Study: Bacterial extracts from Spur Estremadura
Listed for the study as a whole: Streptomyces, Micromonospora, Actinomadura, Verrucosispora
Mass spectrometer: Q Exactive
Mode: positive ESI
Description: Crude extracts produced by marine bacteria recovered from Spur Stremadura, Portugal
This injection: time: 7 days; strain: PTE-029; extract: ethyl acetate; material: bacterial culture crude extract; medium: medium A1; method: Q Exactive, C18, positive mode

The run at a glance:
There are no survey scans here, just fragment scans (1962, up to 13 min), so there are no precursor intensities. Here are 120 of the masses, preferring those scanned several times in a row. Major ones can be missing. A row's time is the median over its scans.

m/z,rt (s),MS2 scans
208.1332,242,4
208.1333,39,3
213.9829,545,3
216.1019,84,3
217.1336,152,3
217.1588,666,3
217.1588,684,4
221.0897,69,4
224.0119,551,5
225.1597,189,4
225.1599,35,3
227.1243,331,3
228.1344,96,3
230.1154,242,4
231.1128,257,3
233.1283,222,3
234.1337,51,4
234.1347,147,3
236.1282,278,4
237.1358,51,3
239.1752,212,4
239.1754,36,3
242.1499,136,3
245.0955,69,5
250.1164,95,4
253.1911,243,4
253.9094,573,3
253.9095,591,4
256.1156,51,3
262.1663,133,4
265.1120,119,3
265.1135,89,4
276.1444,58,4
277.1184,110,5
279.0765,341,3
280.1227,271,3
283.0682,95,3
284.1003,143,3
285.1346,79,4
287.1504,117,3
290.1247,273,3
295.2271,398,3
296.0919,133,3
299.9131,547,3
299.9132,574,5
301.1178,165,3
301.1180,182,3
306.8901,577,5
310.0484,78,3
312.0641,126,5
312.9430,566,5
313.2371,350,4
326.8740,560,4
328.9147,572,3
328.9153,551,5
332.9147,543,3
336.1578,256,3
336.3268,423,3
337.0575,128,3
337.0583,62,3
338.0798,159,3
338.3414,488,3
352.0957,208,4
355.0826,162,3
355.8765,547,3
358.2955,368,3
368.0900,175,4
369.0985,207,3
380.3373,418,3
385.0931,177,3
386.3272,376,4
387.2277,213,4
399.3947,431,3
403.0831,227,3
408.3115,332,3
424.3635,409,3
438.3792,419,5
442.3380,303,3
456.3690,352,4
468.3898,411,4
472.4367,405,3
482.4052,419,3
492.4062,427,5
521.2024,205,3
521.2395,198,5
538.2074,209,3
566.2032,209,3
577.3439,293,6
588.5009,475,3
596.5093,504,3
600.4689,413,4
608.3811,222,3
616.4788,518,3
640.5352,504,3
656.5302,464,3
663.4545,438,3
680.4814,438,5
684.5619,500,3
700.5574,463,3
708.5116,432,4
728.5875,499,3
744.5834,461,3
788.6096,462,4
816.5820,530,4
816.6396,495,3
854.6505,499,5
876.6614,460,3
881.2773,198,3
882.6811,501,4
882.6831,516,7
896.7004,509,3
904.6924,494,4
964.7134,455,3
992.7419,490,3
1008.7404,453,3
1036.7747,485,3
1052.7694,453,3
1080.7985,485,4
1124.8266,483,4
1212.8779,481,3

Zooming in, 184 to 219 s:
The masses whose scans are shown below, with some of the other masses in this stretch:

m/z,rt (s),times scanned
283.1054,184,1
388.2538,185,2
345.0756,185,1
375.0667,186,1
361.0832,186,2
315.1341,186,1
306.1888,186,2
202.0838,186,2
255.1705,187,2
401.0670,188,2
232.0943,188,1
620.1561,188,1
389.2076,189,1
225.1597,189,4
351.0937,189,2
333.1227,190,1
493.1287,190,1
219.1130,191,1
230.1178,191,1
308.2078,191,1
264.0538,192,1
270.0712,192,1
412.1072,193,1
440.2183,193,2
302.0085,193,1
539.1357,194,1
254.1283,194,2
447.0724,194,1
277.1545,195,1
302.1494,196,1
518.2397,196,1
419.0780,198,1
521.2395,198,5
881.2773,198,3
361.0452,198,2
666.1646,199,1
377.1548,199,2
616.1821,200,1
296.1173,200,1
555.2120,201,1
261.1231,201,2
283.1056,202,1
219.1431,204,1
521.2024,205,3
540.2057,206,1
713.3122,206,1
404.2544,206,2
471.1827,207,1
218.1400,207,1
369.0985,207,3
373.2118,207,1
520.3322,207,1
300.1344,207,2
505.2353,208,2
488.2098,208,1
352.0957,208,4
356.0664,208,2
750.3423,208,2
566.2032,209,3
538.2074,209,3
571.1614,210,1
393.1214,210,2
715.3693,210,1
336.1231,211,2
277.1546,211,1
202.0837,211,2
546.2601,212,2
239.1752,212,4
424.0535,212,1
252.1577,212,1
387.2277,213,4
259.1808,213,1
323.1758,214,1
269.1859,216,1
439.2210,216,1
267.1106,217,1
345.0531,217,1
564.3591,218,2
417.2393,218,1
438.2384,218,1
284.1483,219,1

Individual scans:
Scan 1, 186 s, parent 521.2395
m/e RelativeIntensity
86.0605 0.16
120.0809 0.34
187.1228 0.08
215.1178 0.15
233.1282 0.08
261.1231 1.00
The ion is C28H33N4O6+. (p = 1.00).
Peaks: 86.0605: C4H8NO+; 120.0809: C8H10N+; 187.1228: C12H15N2+; 215.1178: C13H15N2O+; 233.1282: C13H17N2O2+; 261.1231: C14H17N2O3+

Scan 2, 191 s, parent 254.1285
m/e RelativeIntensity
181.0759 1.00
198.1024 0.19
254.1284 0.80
Ion C15H16N3O+, likely [M+H]+ of C15H15N3O; structure open. (p = 0.93).
Peaks: 181.0759: C12H9N2+ (C3H7NO lost); 198.1024: C12H12N3+ (C3H4O lost); 254.1284: precursor
Possible structures for C15H15N3O [M+H]+ (probability): CCC(=O)NCc1nccc2c1[nH]c1ccccc12 (in silico) (17%); something else (83%)

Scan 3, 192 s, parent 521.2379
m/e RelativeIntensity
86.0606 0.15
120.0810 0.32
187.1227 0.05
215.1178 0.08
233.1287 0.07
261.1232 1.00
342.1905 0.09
The ion is C28H33N4O6+. (p = 1.00). Class: Carboxylic acids and derivatives.
Peaks: 86.0606: C4H8NO+; 120.0810: C8H10N+; 187.1227: C12H15N2+; 215.1178: C13H15N2O+; 233.1287: C13H17N2O2+; 261.1232: C14H17N2O3+

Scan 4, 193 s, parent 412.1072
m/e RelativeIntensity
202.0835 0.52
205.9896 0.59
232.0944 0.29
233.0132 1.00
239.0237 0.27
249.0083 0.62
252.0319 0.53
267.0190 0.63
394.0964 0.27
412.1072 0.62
Candidate ion formulas, none certain: C19H20FKN3O4+, score 0.65; C18H22NO8S+, score 0.16. Top candidate: [M+K]+ of C19H20FN3O4. If C19H20FKN3O4+: fragment formulas: 394.0964 C19H18FKN3O3+, 267.0190 C9H9FKN2O4+, 249.0083 C9H7FKN2O3+, 239.0237 C8H9FKN2O3+, 233.0132 C9H7FKN2O2+. Losses from the precursor: H2O to 394.0964.

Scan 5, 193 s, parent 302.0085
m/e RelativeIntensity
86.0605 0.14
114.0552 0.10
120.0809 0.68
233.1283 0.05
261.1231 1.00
Low-mass fragments fit 86.0605 C4H8NO+.

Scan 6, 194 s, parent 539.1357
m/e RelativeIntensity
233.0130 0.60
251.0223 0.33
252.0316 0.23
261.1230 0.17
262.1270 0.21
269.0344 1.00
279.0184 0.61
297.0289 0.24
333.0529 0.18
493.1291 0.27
Candidate ion formulas, none certain: C19H27N2O16+, score 0.78. Top candidate: [M+H]+ of C19H26N2O16. If C19H27N2O16+: assigned product ions: 493.1291 C18H25N2O14+, 261.1230 C14H17N2O3+. Losses from the precursor: CH2O2 to 493.1291.

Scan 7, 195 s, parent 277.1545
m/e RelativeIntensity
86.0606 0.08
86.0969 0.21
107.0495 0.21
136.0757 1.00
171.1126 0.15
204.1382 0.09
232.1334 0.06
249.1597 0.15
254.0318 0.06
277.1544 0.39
Formula C15H20N2O3, ion [M+H]+. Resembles Cyclo(Tyr-Leu) (c1(O)ccc(CC2NC(=O)C(CC(C)C)NC2=O)cc1) but not peak for peak; possibly an isomer.
Peaks: 86.0969: C5H12N+ (C10H9NO3 lost); 107.0495: C7H7O+ (C8H14N2O2 lost); 136.0757: C8H10NO+ (C7H11NO2 lost); 171.1126: C8H15N2O2+ (C7H6O lost); 204.1382: C13H18NO+ (C2H3NO2 lost); 232.1334: C14H18NO2+ (CH3NO lost); 249.1597: C14H21N2O2+ (CO lost); 277.1544: precursor

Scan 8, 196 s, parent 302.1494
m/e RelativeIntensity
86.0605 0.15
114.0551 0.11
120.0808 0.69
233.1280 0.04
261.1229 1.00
Ion formula probably C16H20N3O3+. Another ion of the same compound would help confirm this. (p = 0.67).
Peaks: 86.0605: C4H8NO+; 114.0551: C5H8NO2+ (C11H12N2O lost); 120.0808: C8H10N+ (C8H10N2O3 lost); 233.1280: C13H17N2O2+ (C3H3NO lost); 261.1229: C14H17N2O3+ (C2H3N lost)

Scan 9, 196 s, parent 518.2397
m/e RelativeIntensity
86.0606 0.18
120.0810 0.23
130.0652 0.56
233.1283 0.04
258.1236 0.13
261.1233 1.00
The ion is C28H32N5O5+. (p = 0.97). Class: Carboxylic acids and derivatives.
Peaks: 86.0606: C4H8NO+; 120.0810: C8H10N+; 130.0652: C9H8N+; 233.1283: C13H17N2O2+; 258.1236: C14H16N3O2+; 261.1233: C14H17N2O3+

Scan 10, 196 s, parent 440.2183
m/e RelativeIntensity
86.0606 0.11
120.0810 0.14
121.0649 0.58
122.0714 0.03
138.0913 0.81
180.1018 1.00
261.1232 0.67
Ion C24H30N3O5+, likely [M+H]+ of C24H29N3O5; structure open. (p = 0.75).
Peaks: 86.0606: C4H8NO+; 120.0810: C8H10N+; 121.0649: C8H9O+; 138.0913: C8H12NO+; 180.1018: C10H14NO2+; 261.1232: C14H17N2O3+ (C10H13NO2 lost)

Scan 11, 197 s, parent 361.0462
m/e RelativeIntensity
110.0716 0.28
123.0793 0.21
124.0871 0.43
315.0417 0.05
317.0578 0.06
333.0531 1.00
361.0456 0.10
Candidate ion formulas, none certain: C11H15N4O6P2+, score 0.21.

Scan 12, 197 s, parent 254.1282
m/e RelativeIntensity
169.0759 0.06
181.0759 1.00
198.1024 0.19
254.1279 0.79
Ion C15H16N3O+, likely [M+H]+ of C15H15N3O; structure open. (p = 0.93).
Peaks: 169.0759: C11H9N2+ (C4H7NO lost); 181.0759: C12H9N2+ (C3H7NO lost); 198.1024: C12H12N3+ (C3H4O lost); 254.1279: precursor
Possible structures for C15H15N3O [M+H]+ (probability): CCC(=O)NCc1nccc2c1[nH]c1ccccc12 (in silico) (17%); something else (83%)

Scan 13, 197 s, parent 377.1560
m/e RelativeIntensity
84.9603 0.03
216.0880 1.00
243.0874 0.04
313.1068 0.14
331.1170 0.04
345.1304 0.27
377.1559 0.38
Ion formula probably C16H21N6O5+. (p = 0.61).
Peaks: 216.0880: C10H10N5O+ (C6H11NO4 lost); 243.0874: C12H11N4O2+ (C4H10N2O3 lost); 345.1304: C15H17N6O4+ (CH4O lost); 377.1559: precursor
Possible structures for C16H20N6O5 [M+H]+ (probability): COC(=O)NC(CCc1c(C)nc2n(C)c3nc[nH]c3c(=O)n12)C(=O)OC (49%); something else (51%)

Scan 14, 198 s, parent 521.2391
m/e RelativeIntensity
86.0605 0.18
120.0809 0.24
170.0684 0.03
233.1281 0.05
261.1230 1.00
The ion is C28H33N4O6+. (p = 1.00). Class: Carboxylic acids and derivatives.
Peaks: 86.0605: C4H8NO+; 120.0809: C8H10N+; 233.1281: C13H17N2O2+; 261.1230: C14H17N2O3+

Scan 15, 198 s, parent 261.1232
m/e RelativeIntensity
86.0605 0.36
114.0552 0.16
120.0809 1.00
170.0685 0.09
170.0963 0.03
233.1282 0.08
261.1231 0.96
C14H16N2O3, [M+H]+: cyclo(Phe-4-Hyp) or an isomer (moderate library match). O=C1NC(Cc2ccccc2)C(=O)N2CC(O)CC12 The spectrum does not separate it from cyclo(-L-Phe-D-6-Hyp) (O=C1C(Cc2ccccc2)NC(=O)C2(O)CCCN12). Belongs to Carboxylic acids and derivatives.
Peaks: 114.0552: C5H8NO2+ (C9H9NO lost); 120.0809: C8H10N+ (C6H7NO3 lost); 233.1282: C13H17N2O2+ (CO lost); 261.1231: precursor

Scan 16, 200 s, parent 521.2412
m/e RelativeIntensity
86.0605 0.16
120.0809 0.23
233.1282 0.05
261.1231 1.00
Possibly a dimer of the ion at 261.1231. Low-mass fragments fit 120.0809 C8H10N+, 86.0605 C4H8NO+.

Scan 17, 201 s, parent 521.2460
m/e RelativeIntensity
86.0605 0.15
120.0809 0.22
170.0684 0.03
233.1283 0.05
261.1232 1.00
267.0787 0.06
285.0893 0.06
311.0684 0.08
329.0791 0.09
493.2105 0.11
Low-mass fragments fit 120.0809 C8H10N+, 86.0605 C4H8NO+.

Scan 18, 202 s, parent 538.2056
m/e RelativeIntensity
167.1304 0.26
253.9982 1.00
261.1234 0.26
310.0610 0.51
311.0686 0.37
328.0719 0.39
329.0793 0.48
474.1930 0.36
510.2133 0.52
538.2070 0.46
Ion C27H33NNaO9+, likely [M+Na]+ of C27H33NO9; structure open. Another ion of the same compound would help confirm this. (p = 0.76).
Peaks: 329.0793: C19H14NaO4+; 538.2070: precursor

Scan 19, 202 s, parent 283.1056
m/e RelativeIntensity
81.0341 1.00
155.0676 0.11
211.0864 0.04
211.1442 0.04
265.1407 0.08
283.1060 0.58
Tentatively cyclo(-L-Phe-D-6-Hyp), O=C1C(Cc2ccccc2)N=C(O)C2(O)CCCN12 or a related isomer (C14H16N2O3, [M+Na]+). (p = 0.68). Class: Carboxylic acids and derivatives. Another ion of the same compound would help confirm this.
Peaks: 81.0341: C5H5O+; 155.0676: C6H12NaO3+ (C8H4N2 lost); 283.1060: precursor

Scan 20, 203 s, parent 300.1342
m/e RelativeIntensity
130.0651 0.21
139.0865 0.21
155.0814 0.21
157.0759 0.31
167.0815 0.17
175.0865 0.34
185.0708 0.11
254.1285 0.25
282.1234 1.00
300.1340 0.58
The ion is C16H18N3O3+. (p = 1.00). Class: Indoles and derivatives.
Peaks: 130.0651: C9H8N+ (C7H10N2O3 lost); 139.0865: C7H11N2O+ (C9H7NO2 lost); 155.0814: C7H11N2O2+ (C9H7NO lost); 157.0759: C10H9N2+ (C6H9NO3 lost); 167.0815: C8H11N2O2+ (C8H7NO lost); 175.0865: C10H11N2O+ (C6H7NO2 lost); 185.0708: C11H9N2O+ (C5H9NO2 lost); 254.1285: C15H16N3O+ (CH2O2 lost); 282.1234: C16H16N3O2+ (H2O lost); 300.1340: precursor

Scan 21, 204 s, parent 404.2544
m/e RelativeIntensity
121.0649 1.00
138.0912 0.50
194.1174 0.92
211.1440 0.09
The ion is C22H34N3O4+. Another ion of the same compound would help confirm this. (p = 0.92).
Peaks: 121.0649: C8H9O+; 138.0912: C8H12NO+; 194.1174: C11H16NO2+; 211.1440: C11H19N2O2+ (C11H15NO2 lost)

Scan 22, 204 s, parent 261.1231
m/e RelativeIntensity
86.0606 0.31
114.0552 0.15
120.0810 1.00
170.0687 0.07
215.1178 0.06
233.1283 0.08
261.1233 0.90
The ion is C14H17N2O3+. (p = 1.00).
Peaks: 86.0606: C4H8NO+ (C10H9NO2 lost); 114.0552: C5H8NO2+ (C9H9NO lost); 120.0810: C8H10N+ (C6H7NO3 lost); 215.1178: C13H15N2O+ (CH2O2 lost); 233.1283: C13H17N2O2+ (CO lost); 261.1233: precursor

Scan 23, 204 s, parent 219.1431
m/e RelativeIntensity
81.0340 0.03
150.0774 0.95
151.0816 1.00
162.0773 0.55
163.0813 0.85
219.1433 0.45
The ion is C11H16N5+. What was isolated is the M+1 isotope of that ion.

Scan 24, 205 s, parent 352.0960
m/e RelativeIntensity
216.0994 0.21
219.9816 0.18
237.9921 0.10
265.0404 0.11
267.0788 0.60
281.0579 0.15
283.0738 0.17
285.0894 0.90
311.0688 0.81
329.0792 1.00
Likely iron adduct ion: FeC14H22N3O4+. A better scan would help confirm this. (p = 0.87)

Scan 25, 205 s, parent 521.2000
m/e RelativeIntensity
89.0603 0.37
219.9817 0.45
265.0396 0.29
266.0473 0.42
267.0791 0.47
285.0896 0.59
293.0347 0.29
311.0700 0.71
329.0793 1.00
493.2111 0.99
Low-mass fragments fit 89.0603 C4H9O2+.

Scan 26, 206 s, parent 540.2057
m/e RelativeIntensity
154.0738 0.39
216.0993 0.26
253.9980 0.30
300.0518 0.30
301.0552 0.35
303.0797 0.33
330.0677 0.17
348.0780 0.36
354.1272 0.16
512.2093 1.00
Losses from the precursor: CO to 512.2093, C12H20O10 to 216.0993.

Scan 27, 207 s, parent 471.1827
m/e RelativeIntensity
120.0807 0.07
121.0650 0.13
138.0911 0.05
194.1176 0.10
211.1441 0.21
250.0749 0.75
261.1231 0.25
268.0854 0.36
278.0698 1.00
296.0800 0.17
Low-mass fragments fit 121.0650 C8H9O+, 120.0807 C8H10N+.

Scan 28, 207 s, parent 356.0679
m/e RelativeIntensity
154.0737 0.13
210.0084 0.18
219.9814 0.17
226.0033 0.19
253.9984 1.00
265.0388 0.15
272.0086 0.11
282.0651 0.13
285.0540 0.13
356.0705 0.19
Candidate ion formulas, none certain: C10H19N3O7PS+, score 0.11.

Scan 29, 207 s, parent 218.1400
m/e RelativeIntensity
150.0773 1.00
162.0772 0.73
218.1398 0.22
[M+H]+ of C11H15N5; best candidate, uncertain: 9-methyl-N-(3-methylbut-2-enyl)purin-6-amine, CC(C)=CCNc1ncnc2c1ncn2C. (p = 0.51).
Peaks: 150.0773: C6H8N5+ (C5H8 lost); 162.0772: C7H8N5+ (C4H8 lost); 218.1398: precursor
Possible structures for C11H15N5 [M+H]+ (probability): 9-methyl-N-(3-methylbut-2-enyl)purin-6-amine, CC(C)=CCNc1ncnc2c1ncn2C (51%); CC(C)=CCNc1ncnc2c1cnn2C (7%); 7-methyl-N-(3-methylbut-2-enyl)purin-6-amine, CC(C)=CCNc1ncnc2ncn(C)c12 (7%); something else (35%)

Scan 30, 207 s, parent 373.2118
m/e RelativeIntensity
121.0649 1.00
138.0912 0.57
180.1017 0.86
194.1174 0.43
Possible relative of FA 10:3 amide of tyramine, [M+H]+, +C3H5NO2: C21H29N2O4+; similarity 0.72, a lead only. Candidate ion formulas, none certain: C21H29N2O4+, score 0.79. Top candidate: [M+H]+ of C21H28N2O4. If C21H29N2O4+: assigned ions: 194.1174 C11H16NO2+, 180.1017 C10H14NO2+, 138.0912 C8H12NO+, 121.0649 C8H9O+.

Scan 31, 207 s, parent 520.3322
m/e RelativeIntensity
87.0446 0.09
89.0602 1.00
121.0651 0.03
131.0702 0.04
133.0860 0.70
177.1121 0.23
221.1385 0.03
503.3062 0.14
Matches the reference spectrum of undecaethylene glycol. Formula C22H46O12, ion [M+NH4]+, structure OCCOCCOCCOCCOCCOCCOCCOCCOCCOCCOCCO. Class: Organic oxygen compounds / Organooxygen compounds.
Peaks: 87.0446: C4H7O2+; 89.0602: C4H9O2+ (piece *CCOCCO); 131.0702: C6H11O3+; 133.0860: C6H13O3+ (piece *CCOCCOCCO); 177.1121: C8H17O4+ (piece *CCOCCOCCOCCO); 221.1385: C10H21O5+ (piece *CCOCCOCCOCCOCCO); 503.3062: C22H47O12+ (NH3 lost)

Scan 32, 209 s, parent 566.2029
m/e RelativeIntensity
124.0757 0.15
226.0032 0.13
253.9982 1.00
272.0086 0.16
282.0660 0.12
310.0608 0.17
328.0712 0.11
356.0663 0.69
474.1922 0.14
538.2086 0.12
Losses from the precursor: CO to 538.2086. Low-mass fragments fit 124.0757 C7H10NO+.

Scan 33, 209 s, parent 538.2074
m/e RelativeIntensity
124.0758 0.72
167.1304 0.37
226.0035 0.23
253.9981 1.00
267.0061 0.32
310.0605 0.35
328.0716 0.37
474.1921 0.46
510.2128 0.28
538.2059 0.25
Candidate ion formulas, none certain: C24H37NNaO9S+, score 0.23. Losses from the precursor: CO to 510.2128, CH2O2 + H2O to 474.1921. Low-mass fragments fit 124.0758 C7H10NO+.

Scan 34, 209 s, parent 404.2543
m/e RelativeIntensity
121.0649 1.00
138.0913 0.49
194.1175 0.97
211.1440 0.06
The ion is C22H34N3O4+. Another ion of the same compound would help confirm this. (p = 0.95).
Peaks: 121.0649: C8H9O+; 138.0913: C8H12NO+; 194.1175: C11H16NO2+; 211.1440: C11H19N2O2+ (C11H15NO2 lost)

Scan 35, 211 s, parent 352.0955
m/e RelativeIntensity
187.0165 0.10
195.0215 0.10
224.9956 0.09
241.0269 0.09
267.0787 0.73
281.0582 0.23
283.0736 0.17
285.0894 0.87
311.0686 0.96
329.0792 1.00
Likely iron adduct ion: FeC14H22N3O4+. (p = 0.89)

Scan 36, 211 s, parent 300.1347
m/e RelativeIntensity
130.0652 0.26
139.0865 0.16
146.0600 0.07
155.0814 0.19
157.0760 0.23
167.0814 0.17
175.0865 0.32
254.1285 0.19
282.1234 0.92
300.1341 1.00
Tentatively O=C1C2CC3(O)c4ccccc4NC3N2C(=O)C2CCCN12 or a related isomer (C16H17N3O3, [M+H]+). (p = 0.52). Class: Indoles and derivatives.
Peaks: 130.0652: C9H8N+ (C7H10N2O3 lost); 139.0865: C7H11N2O+ (C9H7NO2 lost); 146.0600: C9H8NO+ (C7H10N2O2 lost); 155.0814: C7H11N2O2+ (C9H7NO lost); 157.0760: C10H9N2+ (C6H9NO3 lost); 167.0814: C8H11N2O2+ (C8H7NO lost); 175.0865: C10H11N2O+ (C6H7NO2 lost); 254.1285: C15H16N3O+ (CH2O2 lost); 282.1234: C16H16N3O2+ (H2O lost); 300.1341: precursor

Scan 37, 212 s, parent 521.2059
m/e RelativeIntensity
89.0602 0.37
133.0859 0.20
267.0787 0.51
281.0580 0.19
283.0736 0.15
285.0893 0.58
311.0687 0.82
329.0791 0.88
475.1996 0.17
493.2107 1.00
Losses from the precursor: CO to 493.2107, CH2O2 to 475.1996. Low-mass fragments fit 89.0602 C4H9O2+.

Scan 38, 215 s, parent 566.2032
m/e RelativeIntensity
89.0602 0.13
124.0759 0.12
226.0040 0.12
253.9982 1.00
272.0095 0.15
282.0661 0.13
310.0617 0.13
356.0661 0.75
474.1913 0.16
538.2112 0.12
Low-mass fragments fit 124.0759 C7H10NO+, 89.0602 C4H9O2+.

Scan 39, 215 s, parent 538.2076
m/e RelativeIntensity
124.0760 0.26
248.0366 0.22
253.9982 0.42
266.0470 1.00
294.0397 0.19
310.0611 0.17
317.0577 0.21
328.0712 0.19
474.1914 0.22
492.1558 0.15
Losses from the precursor: CH2O2 + H2O to 474.1914. Low-mass fragments fit 124.0760 C7H10NO+.

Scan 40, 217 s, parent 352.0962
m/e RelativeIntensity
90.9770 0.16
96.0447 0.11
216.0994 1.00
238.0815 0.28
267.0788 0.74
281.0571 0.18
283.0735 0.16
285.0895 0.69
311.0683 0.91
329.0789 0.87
Likely iron adduct ion: FeC14H22N3O4+. A better scan would help confirm this. (p = 0.87)

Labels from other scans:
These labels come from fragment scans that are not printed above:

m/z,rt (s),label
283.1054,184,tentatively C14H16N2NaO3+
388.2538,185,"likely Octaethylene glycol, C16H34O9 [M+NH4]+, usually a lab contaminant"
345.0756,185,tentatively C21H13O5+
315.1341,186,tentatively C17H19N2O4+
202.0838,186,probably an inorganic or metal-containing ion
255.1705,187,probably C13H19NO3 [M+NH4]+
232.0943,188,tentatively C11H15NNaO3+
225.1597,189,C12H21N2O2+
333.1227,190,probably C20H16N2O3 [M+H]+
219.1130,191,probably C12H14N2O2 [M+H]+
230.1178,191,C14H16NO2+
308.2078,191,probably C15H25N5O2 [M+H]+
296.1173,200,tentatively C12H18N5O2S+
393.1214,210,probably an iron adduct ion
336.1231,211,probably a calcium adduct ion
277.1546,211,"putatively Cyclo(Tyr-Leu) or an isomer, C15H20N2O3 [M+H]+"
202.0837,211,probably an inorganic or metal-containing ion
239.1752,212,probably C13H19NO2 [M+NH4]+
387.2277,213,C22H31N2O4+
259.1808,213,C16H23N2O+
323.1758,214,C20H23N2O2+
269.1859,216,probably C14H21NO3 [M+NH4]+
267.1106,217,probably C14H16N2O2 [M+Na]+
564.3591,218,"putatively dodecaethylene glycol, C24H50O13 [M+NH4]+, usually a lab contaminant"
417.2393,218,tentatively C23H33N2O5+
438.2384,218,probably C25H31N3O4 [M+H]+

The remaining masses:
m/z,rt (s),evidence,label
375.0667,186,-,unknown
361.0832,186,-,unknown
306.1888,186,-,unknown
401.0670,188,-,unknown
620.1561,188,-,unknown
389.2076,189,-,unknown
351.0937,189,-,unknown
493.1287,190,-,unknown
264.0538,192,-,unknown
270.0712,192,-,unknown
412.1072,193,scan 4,unknown
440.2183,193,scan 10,probably C24H29N3O5 [M+H]+
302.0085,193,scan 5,unknown
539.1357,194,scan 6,unknown
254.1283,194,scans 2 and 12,probably C15H15N3O [M+H]+
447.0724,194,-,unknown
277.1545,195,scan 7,"tentatively Cyclo(Tyr-Leu) or an isomer, C15H20N2O3 [M+H]+"
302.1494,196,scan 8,tentatively C16H20N3O3+
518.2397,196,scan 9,C28H32N5O5+
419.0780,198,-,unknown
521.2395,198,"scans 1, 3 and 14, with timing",probably [2M+H]+ of the molecule that gives 283.1056 (tentatively cyclo(-L-Phe-D-6-Hyp) or an isomer)
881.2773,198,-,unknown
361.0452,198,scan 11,unknown
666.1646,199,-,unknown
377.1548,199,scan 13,tentatively C16H21N6O5+
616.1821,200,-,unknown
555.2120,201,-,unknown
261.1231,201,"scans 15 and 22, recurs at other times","tentatively cyclo(Phe-4-Hyp) or an isomer, C14H16N2O3 [M+H]+ (perhaps background, or a peak's tail)"
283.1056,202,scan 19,"tentatively cyclo(-L-Phe-D-6-Hyp) or an isomer, C14H16N2O3 [M+Na]+"
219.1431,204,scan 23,perhaps an isotope peak of C11H16N5+
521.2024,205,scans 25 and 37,unknown
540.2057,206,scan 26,unknown
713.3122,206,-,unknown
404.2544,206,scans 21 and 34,probably C22H34N3O4+
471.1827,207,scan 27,unknown
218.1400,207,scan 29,"tentatively 9-methyl-N-(3-methylbut-2-enyl)purin-6-amine, C11H15N5 [M+H]+"
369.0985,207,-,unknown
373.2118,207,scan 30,unknown
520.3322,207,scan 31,"putatively undecaethylene glycol, C22H46O12 [M+NH4]+, usually a lab contaminant"
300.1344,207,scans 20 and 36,"tentatively O=C1C2CC3(O)c4ccccc4NC3N2C(=O)C2CCCN12 or an isomer, C16H17N3O3 [M+H]+"
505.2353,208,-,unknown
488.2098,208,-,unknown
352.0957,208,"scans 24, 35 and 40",probably an iron adduct ion
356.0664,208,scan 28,unknown
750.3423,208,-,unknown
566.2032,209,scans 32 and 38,unknown
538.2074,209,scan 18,probably C27H33NO9 [M+Na]+
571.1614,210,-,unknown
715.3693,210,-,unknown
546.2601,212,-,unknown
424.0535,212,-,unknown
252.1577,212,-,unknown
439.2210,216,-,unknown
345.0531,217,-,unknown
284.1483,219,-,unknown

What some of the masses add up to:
- At 202 s, 2 masses probably come from one molecule, tentatively cyclo(-L-Phe-D-6-Hyp) or an isomer (C14H16N2O3): 283.1056 [M+Na]+ and 521.2395 [2M+H]+.